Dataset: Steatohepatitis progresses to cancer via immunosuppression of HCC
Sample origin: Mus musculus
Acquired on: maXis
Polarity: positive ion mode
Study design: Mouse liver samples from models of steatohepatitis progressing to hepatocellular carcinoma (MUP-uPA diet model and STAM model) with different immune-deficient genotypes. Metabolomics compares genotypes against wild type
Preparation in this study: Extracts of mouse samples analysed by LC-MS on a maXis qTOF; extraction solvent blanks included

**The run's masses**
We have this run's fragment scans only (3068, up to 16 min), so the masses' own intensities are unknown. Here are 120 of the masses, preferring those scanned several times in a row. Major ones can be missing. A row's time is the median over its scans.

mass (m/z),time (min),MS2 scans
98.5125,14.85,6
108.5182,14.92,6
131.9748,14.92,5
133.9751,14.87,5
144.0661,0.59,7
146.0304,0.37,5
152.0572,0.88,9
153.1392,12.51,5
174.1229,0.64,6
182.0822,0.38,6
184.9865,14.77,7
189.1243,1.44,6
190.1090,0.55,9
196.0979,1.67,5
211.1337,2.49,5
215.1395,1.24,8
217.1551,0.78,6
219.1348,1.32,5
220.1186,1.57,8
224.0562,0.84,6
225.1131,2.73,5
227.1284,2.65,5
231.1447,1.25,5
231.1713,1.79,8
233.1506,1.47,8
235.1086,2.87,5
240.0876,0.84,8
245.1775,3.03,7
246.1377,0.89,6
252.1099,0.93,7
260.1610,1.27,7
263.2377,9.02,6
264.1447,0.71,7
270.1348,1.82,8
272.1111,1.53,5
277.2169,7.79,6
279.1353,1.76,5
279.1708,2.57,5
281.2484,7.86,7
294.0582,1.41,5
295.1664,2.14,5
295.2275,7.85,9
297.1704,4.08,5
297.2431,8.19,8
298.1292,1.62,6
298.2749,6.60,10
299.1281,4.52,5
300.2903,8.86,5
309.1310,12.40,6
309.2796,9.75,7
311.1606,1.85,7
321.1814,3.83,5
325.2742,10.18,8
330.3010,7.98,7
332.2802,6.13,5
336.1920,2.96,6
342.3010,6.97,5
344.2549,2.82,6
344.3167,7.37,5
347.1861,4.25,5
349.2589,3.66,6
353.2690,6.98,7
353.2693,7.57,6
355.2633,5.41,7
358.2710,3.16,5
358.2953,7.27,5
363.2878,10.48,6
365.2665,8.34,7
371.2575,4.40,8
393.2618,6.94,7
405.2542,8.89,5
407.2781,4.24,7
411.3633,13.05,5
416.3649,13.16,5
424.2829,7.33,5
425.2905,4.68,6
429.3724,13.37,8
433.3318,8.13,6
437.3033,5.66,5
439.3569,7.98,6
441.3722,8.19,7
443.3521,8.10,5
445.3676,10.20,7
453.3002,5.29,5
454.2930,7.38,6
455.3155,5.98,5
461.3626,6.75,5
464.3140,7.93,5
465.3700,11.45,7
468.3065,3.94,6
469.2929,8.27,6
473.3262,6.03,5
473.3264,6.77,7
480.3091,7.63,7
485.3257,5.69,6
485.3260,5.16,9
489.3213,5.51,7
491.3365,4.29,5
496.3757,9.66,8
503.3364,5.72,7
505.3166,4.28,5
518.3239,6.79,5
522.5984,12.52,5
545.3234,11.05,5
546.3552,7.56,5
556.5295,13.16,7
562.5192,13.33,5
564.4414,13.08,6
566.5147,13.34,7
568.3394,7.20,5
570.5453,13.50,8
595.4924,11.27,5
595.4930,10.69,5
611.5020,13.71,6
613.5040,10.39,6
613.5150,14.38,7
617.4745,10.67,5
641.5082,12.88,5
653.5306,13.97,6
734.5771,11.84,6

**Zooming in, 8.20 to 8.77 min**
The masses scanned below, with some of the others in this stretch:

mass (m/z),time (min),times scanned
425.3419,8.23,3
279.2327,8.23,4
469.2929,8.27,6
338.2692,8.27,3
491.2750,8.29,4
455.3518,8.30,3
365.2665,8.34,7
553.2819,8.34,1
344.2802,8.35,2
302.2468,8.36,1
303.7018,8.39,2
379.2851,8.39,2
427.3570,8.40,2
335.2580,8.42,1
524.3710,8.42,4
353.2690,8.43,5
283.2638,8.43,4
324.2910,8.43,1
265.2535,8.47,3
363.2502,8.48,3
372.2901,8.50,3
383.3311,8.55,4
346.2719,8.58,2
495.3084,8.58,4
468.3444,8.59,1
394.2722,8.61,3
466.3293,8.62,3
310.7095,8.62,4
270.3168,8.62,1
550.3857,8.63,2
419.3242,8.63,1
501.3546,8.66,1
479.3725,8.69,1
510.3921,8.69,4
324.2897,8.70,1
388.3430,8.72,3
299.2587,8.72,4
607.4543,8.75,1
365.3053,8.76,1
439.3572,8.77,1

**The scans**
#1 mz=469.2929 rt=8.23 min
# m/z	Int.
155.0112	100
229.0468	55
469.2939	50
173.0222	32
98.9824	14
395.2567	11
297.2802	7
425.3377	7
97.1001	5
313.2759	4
Lipid LPG O-16:1 (C22H45O8P, [M+H]+); chains and positions are not fixed.
Peak assignments:
- 97.1001 C7H13+
- 155.0112 C3H8O5P+
- 173.0222 C3H10O6P+
- 229.0468 C6H14O7P+
- 297.2802 C19H37O2+
- 313.2759 C19H37O3+
- 395.2567 C19H40O6P+
- 469.2939 C22H46O8P+ (precursor)

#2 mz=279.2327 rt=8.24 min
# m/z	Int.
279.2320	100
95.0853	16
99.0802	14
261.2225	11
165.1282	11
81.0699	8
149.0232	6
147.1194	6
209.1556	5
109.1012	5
Composition C18H31O2+; not identified further. Class: Fatty Acyls.
Peak assignments:
- 81.0699 C6H9+
- 95.0853 C7H11+
- 99.0802 C6H11O+
- 109.1012 C8H13+
- 165.1282 C11H17O+
- 209.1556 C13H21O2+
- 261.2225 C18H29O+
- 279.2320 C18H31O2+ (precursor)

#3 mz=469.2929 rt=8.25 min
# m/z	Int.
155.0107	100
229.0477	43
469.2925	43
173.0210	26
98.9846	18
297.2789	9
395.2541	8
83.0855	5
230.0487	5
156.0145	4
Lipid LPG O-16:1 (C22H45O8P, [M+H]+); chains and positions are not fixed.
Peak assignments:
- 83.0855 C6H11+
- 98.9846 H4O4P+
- 155.0107 C3H8O5P+
- 173.0210 C3H10O6P+
- 229.0477 C6H14O7P+
- 297.2789 C19H37O2+
- 395.2541 C19H40O6P+

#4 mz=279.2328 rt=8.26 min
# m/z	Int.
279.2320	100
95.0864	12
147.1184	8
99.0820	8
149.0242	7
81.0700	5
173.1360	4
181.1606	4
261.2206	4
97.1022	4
Composition C18H31O2+; not identified further.
Peak assignments:
- 81.0700 C6H9+
- 95.0864 C7H11+
- 97.1022 C7H13+
- 99.0820 C6H11O+
- 147.1184 C11H15+
- 181.1606 C12H21O+
- 261.2206 C18H29O+
- 279.2320 C18H31O2+ (precursor)

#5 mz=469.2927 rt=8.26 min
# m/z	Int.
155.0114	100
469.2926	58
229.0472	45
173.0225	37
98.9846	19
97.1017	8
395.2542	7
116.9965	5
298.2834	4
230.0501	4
Lipid LPG O-16:1 (C22H45O8P, [M+H]+); chains and positions are not fixed.
Peak assignments:
- 97.1017 C7H13+
- 98.9846 H4O4P+
- 155.0114 C3H8O5P+
- 229.0472 C6H14O7P+
- 395.2542 C19H40O6P+
- 469.2926 C22H46O8P+ (precursor)

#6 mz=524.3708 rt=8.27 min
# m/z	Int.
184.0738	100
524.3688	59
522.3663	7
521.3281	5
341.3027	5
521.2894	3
Composition C26H55NO7P+; not identified further. Class: Glycerophospholipids.
Peak assignments:
- 184.0738 C5H15NO4P+
- 524.3688 C26H55NO7P+ (precursor)

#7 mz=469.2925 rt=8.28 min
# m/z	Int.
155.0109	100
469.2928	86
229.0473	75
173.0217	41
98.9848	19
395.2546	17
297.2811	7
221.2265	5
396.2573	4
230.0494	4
Lipid LPG O-16:1 (C22H45O8P, [M+H]+); chains and positions are not fixed.
Peak assignments:
- 98.9848 H4O4P+
- 155.0109 C3H8O5P+
- 173.0217 C3H10O6P+
- 221.2265 C16H29+
- 229.0473 C6H14O7P+
- 297.2811 C19H37O2+
- 395.2546 C19H40O6P+
- 469.2928 C22H46O8P+ (precursor)

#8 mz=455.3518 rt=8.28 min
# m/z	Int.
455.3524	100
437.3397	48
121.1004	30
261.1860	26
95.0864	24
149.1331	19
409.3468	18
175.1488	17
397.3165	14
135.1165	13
Composition C30H47O3+; not identified further.
Chance of each structure:
- 44% Hederagenin, CC1(C)CCC2(C(=O)O)CCC3(C)C(=CCC4C5(C)CCC(O)C(C)(CO)C5CCC43C)C2C1 as [M+H-H2O]+
- 13% 24-hydroxyursolic acid, CC1CCC2(C(=O)O)CCC3(C)C(=CCC4C5(C)CCC(O)C(C)(CO)C5CCC43C)C2C1C as [M+H-H2O]+
- 9% Salaspermic acid, CC1C2(O)CCC3C4(C)CCC5(C)C6CC(C)(C(=O)O)CCC6(C)CCC5(C)C4CCC13CO2 as [M+H-H2O]+
- 4% CC1C(=O)CCC2C1(C)CCC1C2(C)CCC2(C)C3CC4(C)CCC3(CCC12C)C(=O)OC4 as [M+H]+
- 3% azukisapogenol, CC1(C(=O)O)CCC2(C)CCC3(C)C(=CCC4C5(C)CCC(O)C(C)(CO)C5CCC43C)C2C1 as [M+H-H2O]+
- 27% not listed
Peak assignments:
- 95.0864 C7H11+
- 121.1004 C9H13+
- 135.1165 C10H15+
- 149.1331 C11H17+
- 175.1488 C13H19+
- 261.1860 C17H25O2+
- 409.3468 C29H45O+
- 437.3397 C30H45O2+
- 455.3524 C30H47O3+ (precursor)

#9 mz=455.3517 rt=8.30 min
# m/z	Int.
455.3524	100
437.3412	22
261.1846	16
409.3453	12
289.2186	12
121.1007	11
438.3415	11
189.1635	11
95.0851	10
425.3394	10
Composition C30H47O3+; not identified further.
Peak assignments:
- 95.0851 C7H11+
- 121.1007 C9H13+
- 189.1635 C14H21+
- 261.1846 C17H25O2+
- 289.2186 C19H29O2+
- 409.3453 C29H45O+
- 425.3394 C29H45O2+
- 437.3412 C30H45O2+
- 455.3524 C30H47O3+ (precursor)

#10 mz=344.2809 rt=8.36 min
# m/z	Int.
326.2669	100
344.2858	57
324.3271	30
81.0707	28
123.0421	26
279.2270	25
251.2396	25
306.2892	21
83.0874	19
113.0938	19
Low-mass fragments fit 81.0707 C6H9+. No confident formula. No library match.

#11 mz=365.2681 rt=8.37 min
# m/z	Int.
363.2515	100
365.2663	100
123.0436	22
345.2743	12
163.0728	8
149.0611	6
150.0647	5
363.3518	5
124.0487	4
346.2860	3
Tentative composition C20H38NaO4+.

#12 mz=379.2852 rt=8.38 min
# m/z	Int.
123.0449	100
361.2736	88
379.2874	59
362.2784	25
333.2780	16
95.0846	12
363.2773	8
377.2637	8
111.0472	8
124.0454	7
Likely formula C23H38O4 ([M+H]+, ion C23H39O4+). A better scan would help confirm this.
Peak assignments:
- 95.0846 C7H11+
- 123.0449 C7H7O2+
- 333.2780 C22H37O2+
- 361.2736 C23H37O3+
- 379.2874 C23H39O4+ (precursor)

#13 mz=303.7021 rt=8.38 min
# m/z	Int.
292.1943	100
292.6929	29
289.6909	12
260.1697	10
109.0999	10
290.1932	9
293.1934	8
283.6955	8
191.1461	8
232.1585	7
No confident formula. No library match.

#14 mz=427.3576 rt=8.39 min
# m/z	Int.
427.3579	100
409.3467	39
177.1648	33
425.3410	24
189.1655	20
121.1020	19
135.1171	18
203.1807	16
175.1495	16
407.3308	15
Composition C29H47O2+; not identified further.
Peak assignments:
- 121.1020 C9H13+
- 135.1171 C10H15+
- 175.1495 C13H19+
- 177.1648 C13H21+
- 189.1655 C14H21+
- 203.1807 C15H23+
- 409.3467 C29H45O+
- 427.3579 C29H47O2+ (precursor)

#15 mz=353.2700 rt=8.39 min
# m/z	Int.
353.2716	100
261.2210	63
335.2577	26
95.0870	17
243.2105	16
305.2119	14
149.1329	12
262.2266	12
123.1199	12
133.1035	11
Likely formula C21H36O4 ([M+H]+, ion C21H37O4+). Class: Fatty Acyls.
Peak assignments:
- 95.0870 C7H11+
- 149.1329 C11H17+
- 243.2105 C18H27+
- 261.2210 C18H29O+
- 305.2119 C19H29O3+
- 335.2577 C21H35O3+
- 353.2716 C21H37O4+ (precursor)

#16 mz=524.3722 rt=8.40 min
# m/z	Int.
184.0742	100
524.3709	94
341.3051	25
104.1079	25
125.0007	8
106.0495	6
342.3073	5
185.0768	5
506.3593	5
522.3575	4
[M+H]+ of LPC 18:0, C26H54NO7P (rule-based lipid annotation).
Peak assignments:
- 104.1079 C5H14NO+
- 106.0495 C3H8NO3+
- 125.0007 C2H6O4P+
- 184.0742 C5H15NO4P+
- 341.3051 C21H41O3+
- 506.3593 C26H53NO6P+
- 524.3709 C26H55NO7P+ (precursor)

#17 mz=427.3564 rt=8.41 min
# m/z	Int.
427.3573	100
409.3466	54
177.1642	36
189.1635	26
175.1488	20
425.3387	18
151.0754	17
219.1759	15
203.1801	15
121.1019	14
Composition C29H47O2+; not identified further.
Peak assignments:
- 121.1019 C9H13+
- 151.0754 C9H11O2+
- 175.1488 C13H19+
- 177.1642 C13H21+
- 189.1635 C14H21+
- 203.1801 C15H23+
- 219.1759 C15H23O+
- 409.3466 C29H45O+
- 427.3573 C29H47O2+ (precursor)

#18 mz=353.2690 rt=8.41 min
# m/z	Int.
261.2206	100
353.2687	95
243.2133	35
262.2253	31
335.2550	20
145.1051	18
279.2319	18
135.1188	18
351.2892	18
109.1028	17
A weak lead: MG 18:3, C21H36O4, [M+H]+. A better scan would help confirm this.
Peak assignments:
- 109.1028 C8H13+
- 243.2133 C18H27+
- 261.2206 C18H29O+
- 279.2319 C18H31O2+
- 353.2687 C21H37O4+ (precursor)

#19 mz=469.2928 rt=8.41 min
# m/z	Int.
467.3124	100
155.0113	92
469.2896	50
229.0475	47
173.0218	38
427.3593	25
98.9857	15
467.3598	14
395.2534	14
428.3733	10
Composition C22H46O8P+; not identified further.
Peak assignments:
- 98.9857 H4O4P+
- 155.0113 C3H8O5P+
- 173.0218 C3H10O6P+
- 229.0475 C6H14O7P+
- 395.2534 C19H40O6P+
- 469.2896 C22H46O8P+ (precursor)

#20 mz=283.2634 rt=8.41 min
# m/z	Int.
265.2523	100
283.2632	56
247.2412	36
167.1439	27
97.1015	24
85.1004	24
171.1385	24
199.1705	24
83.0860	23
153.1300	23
Composition C18H35O2+; not identified further. May be an in-source fragment.
Peak assignments:
- 83.0860 C6H11+
- 85.1004 C6H13+
- 97.1015 C7H13+
- 167.1439 C11H19O+
- 171.1385 C10H19O2+
- 199.1705 C12H23O2+
- 247.2412 C18H31+
- 265.2523 C18H33O+
- 283.2632 C18H35O2+ (precursor)

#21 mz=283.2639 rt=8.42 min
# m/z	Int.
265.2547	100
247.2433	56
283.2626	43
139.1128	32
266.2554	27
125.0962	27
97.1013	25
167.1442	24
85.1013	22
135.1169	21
Composition C18H35O2+; not identified further. May be an in-source fragment.
Peak assignments:
- 85.1013 C6H13+
- 97.1013 C7H13+
- 125.0962 C8H13O+
- 135.1169 C10H15+
- 139.1128 C9H15O+
- 167.1442 C11H19O+
- 247.2433 C18H31+
- 265.2547 C18H33O+
- 283.2626 C18H35O2+ (precursor)

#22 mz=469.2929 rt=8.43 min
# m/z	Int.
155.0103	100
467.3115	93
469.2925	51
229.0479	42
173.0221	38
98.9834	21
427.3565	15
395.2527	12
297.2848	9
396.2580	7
A weak lead: LPG O-16:1, C22H45O8P, [M+H]+.
Peak assignments:
- 98.9834 H4O4P+
- 155.0103 C3H8O5P+
- 173.0221 C3H10O6P+
- 229.0479 C6H14O7P+
- 469.2925 C22H46O8P+ (precursor)

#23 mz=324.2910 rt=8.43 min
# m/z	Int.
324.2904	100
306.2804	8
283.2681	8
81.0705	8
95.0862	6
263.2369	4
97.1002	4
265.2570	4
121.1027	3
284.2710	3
Composition C20H38NO2+; not identified further.
Peak assignments:
- 81.0705 C6H9+
- 95.0862 C7H11+
- 97.1002 C7H13+
- 121.1027 C9H13+
- 263.2369 C18H31O+
- 306.2804 C20H36NO+
- 324.2904 C20H38NO2+ (precursor)

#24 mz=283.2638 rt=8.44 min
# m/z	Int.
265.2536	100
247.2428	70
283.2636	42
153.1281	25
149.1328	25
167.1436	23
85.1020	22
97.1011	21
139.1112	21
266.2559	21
Composition C18H35O2+; not identified further. May be an in-source fragment.
Peak assignments:
- 85.1020 C6H13+
- 97.1011 C7H13+
- 139.1112 C9H15O+
- 149.1328 C11H17+
- 153.1281 C10H17O+
- 167.1436 C11H19O+
- 247.2428 C18H31+
- 265.2536 C18H33O+
- 283.2636 C18H35O2+ (precursor)

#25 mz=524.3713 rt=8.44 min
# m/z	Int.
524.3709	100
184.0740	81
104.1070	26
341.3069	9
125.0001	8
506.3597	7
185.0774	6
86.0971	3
[M+H]+ of LPC 18:0, C26H54NO7P (rule-based lipid annotation).
Peak assignments:
- 104.1070 C5H14NO+
- 125.0001 C2H6O4P+
- 184.0740 C5H15NO4P+
- 341.3069 C21H41O3+
- 506.3597 C26H53NO6P+
- 524.3709 C26H55NO7P+ (precursor)

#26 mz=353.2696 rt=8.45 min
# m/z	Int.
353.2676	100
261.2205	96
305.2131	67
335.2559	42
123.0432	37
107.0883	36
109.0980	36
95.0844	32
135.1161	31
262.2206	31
Composition C21H37O4+; not identified further.

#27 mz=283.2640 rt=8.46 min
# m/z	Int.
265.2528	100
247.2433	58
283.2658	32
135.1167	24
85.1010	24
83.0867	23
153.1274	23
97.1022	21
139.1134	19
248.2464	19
Composition C18H35O2+; not identified further. May be an in-source fragment.
Peak assignments:
- 83.0867 C6H11+
- 85.1010 C6H13+
- 97.1022 C7H13+
- 135.1167 C10H15+
- 139.1134 C9H15O+
- 153.1274 C10H17O+
- 247.2433 C18H31+
- 265.2528 C18H33O+
- 283.2658 C18H35O2+ (precursor)

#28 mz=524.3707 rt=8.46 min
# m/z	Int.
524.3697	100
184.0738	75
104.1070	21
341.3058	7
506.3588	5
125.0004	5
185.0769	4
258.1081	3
LPC 18:0, C26H54NO7P, [M+H]+; lysophosphatidylcholine by its class-specific fragments.
Peak assignments:
- 104.1070 C5H14NO+
- 125.0004 C2H6O4P+
- 184.0738 C5H15NO4P+
- 341.3058 C21H41O3+
- 506.3588 C26H53NO6P+
- 524.3697 C26H55NO7P+ (precursor)

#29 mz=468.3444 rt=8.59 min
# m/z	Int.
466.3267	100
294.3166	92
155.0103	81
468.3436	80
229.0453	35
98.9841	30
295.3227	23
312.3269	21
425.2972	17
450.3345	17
Composition C23H51NO6P+; not identified further.
Peak assignments:
- 98.9841 H4O4P+
- 155.0103 C3H8O5P+
- 294.3166 C20H40N+
- 312.3269 C20H42NO+
- 450.3345 C23H49NO5P+
- 468.3436 C23H51NO6P+ (precursor)

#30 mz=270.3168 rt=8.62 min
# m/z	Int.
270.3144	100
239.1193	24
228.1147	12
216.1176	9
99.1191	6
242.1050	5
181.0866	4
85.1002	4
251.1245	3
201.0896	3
Tentative composition C18H40N+. A better scan would help confirm this.

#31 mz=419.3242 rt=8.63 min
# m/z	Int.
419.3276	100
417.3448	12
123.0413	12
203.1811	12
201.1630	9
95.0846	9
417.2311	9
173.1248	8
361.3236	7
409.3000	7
Tentative composition C23H44N2NaO3+. Another ion of the same compound would help confirm this.

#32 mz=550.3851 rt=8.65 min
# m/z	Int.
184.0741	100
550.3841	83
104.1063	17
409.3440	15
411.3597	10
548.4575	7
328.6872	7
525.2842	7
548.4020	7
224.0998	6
Lipid: LPC 20:1 (C28H56NO7P, [M+H]+).
Peak assignments:
- 104.1063 C5H14NO+
- 184.0741 C5H15NO4P+
- 409.3440 C22H50O4P+
- 550.3841 C28H57NO7P+ (precursor)

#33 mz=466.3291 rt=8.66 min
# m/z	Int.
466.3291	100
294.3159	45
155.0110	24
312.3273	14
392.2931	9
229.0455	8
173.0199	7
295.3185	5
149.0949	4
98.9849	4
A weak lead: LPE O-18:1, C23H48NO6P, [M+H]+.
Peak assignments:
- 98.9849 H4O4P+
- 155.0110 C3H8O5P+
- 173.0199 C3H10O6P+
- 294.3159 C20H40N+
- 312.3273 C20H42NO+
- 392.2931 C20H43NO4P+

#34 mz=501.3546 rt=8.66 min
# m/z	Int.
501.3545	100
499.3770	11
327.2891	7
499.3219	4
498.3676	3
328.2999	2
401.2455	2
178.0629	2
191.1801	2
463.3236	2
Tentative composition C29H50NaO5+. Another ion of the same compound would help confirm this.

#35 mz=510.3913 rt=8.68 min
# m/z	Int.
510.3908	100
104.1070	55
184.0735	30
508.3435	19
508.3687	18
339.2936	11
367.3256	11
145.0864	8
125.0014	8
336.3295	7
A weak lead: LPC O-18:0, C26H56NO6P, [M+H]+.
Peak assignments:
- 104.1070 C5H14NO+
- 125.0014 C2H6O4P+
- 145.0864 C7H13O3+
- 184.0735 C5H15NO4P+
- 510.3908 C26H57NO6P+ (precursor)

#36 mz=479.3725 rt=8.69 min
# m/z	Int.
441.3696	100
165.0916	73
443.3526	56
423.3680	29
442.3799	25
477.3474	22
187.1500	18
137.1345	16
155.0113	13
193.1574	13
Tentative composition C29H51O5+. Some main peaks are unassigned, so the spectrum may be mixed.

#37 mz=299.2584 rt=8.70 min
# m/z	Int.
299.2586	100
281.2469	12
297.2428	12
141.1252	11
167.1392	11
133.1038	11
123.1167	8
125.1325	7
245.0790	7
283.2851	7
Composition C18H35O3+; not identified further.

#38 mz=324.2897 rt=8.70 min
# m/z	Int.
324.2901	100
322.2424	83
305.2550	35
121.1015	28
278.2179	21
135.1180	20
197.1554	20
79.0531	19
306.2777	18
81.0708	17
Tentative composition C20H38NO2+. Some main peaks are unassigned, so the spectrum may be mixed.

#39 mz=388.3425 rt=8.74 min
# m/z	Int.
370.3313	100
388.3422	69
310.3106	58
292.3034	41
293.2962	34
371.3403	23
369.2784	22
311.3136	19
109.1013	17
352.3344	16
Tentative composition C22H46NO4+.
Peak assignments:
- 109.1013 C8H13+
- 310.3106 C20H40NO+
- 370.3313 C22H44NO3+
- 388.3422 C22H46NO4+ (precursor)

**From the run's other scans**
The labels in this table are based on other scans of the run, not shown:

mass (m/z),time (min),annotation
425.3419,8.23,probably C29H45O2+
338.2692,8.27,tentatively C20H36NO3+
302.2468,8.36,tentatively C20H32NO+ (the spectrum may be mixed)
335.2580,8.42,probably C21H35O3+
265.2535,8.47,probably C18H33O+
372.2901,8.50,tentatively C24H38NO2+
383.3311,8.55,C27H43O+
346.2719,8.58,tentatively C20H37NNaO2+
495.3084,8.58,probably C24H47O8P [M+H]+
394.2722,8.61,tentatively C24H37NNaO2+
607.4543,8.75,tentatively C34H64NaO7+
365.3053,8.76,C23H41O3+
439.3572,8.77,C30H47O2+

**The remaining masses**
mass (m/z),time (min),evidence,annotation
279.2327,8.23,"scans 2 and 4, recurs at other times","C18H31O2+ (perhaps background, or a peak's tail)"
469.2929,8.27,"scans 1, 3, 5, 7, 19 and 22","LPG O-16:1, C22H45O8P [M+H]+"
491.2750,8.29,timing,probably [M+Na]+ of the molecule that gives 469.2929 (LPG O-16:1)
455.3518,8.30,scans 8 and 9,C30H47O3+
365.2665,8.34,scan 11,tentatively C20H38NaO4+
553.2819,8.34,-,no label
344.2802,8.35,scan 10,no label
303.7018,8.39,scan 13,no label
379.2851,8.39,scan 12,probably C23H38O4 [M+H]+
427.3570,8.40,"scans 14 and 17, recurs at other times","C29H47O2+ (perhaps background, or a peak's tail)"
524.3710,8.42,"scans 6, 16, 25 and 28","LPC 18:0, C26H54NO7P [M+H]+"
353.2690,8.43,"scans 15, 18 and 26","tentatively MG 18:3, C21H36O4 [M+H]+"
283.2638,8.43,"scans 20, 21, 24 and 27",C18H35O2+
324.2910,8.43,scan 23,C20H38NO2+
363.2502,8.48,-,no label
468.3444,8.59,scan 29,C23H51NO6P+
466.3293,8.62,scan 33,"tentatively LPE O-18:1, C23H48NO6P [M+H]+"
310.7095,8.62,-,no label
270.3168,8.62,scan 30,tentatively C18H40N+
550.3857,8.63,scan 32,"LPC 20:1, C28H56NO7P [M+H]+"
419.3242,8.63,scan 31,tentatively C23H44N2NaO3+
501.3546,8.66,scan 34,tentatively C29H50NaO5+
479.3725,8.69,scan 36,tentatively C29H51O5+ (the spectrum may be mixed)
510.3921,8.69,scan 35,"tentatively LPC O-18:0, C26H56NO6P [M+H]+"
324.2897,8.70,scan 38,tentatively C20H38NO2+ (the spectrum may be mixed)
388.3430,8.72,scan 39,tentatively C22H46NO4+
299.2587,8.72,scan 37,probably C18H35O3+

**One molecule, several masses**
- At 8.27 min, 2 masses probably come from one molecule, LPG O-16:1 (C22H45O8P): 469.2929 [M+H]+ and 491.2750 [M+Na]+.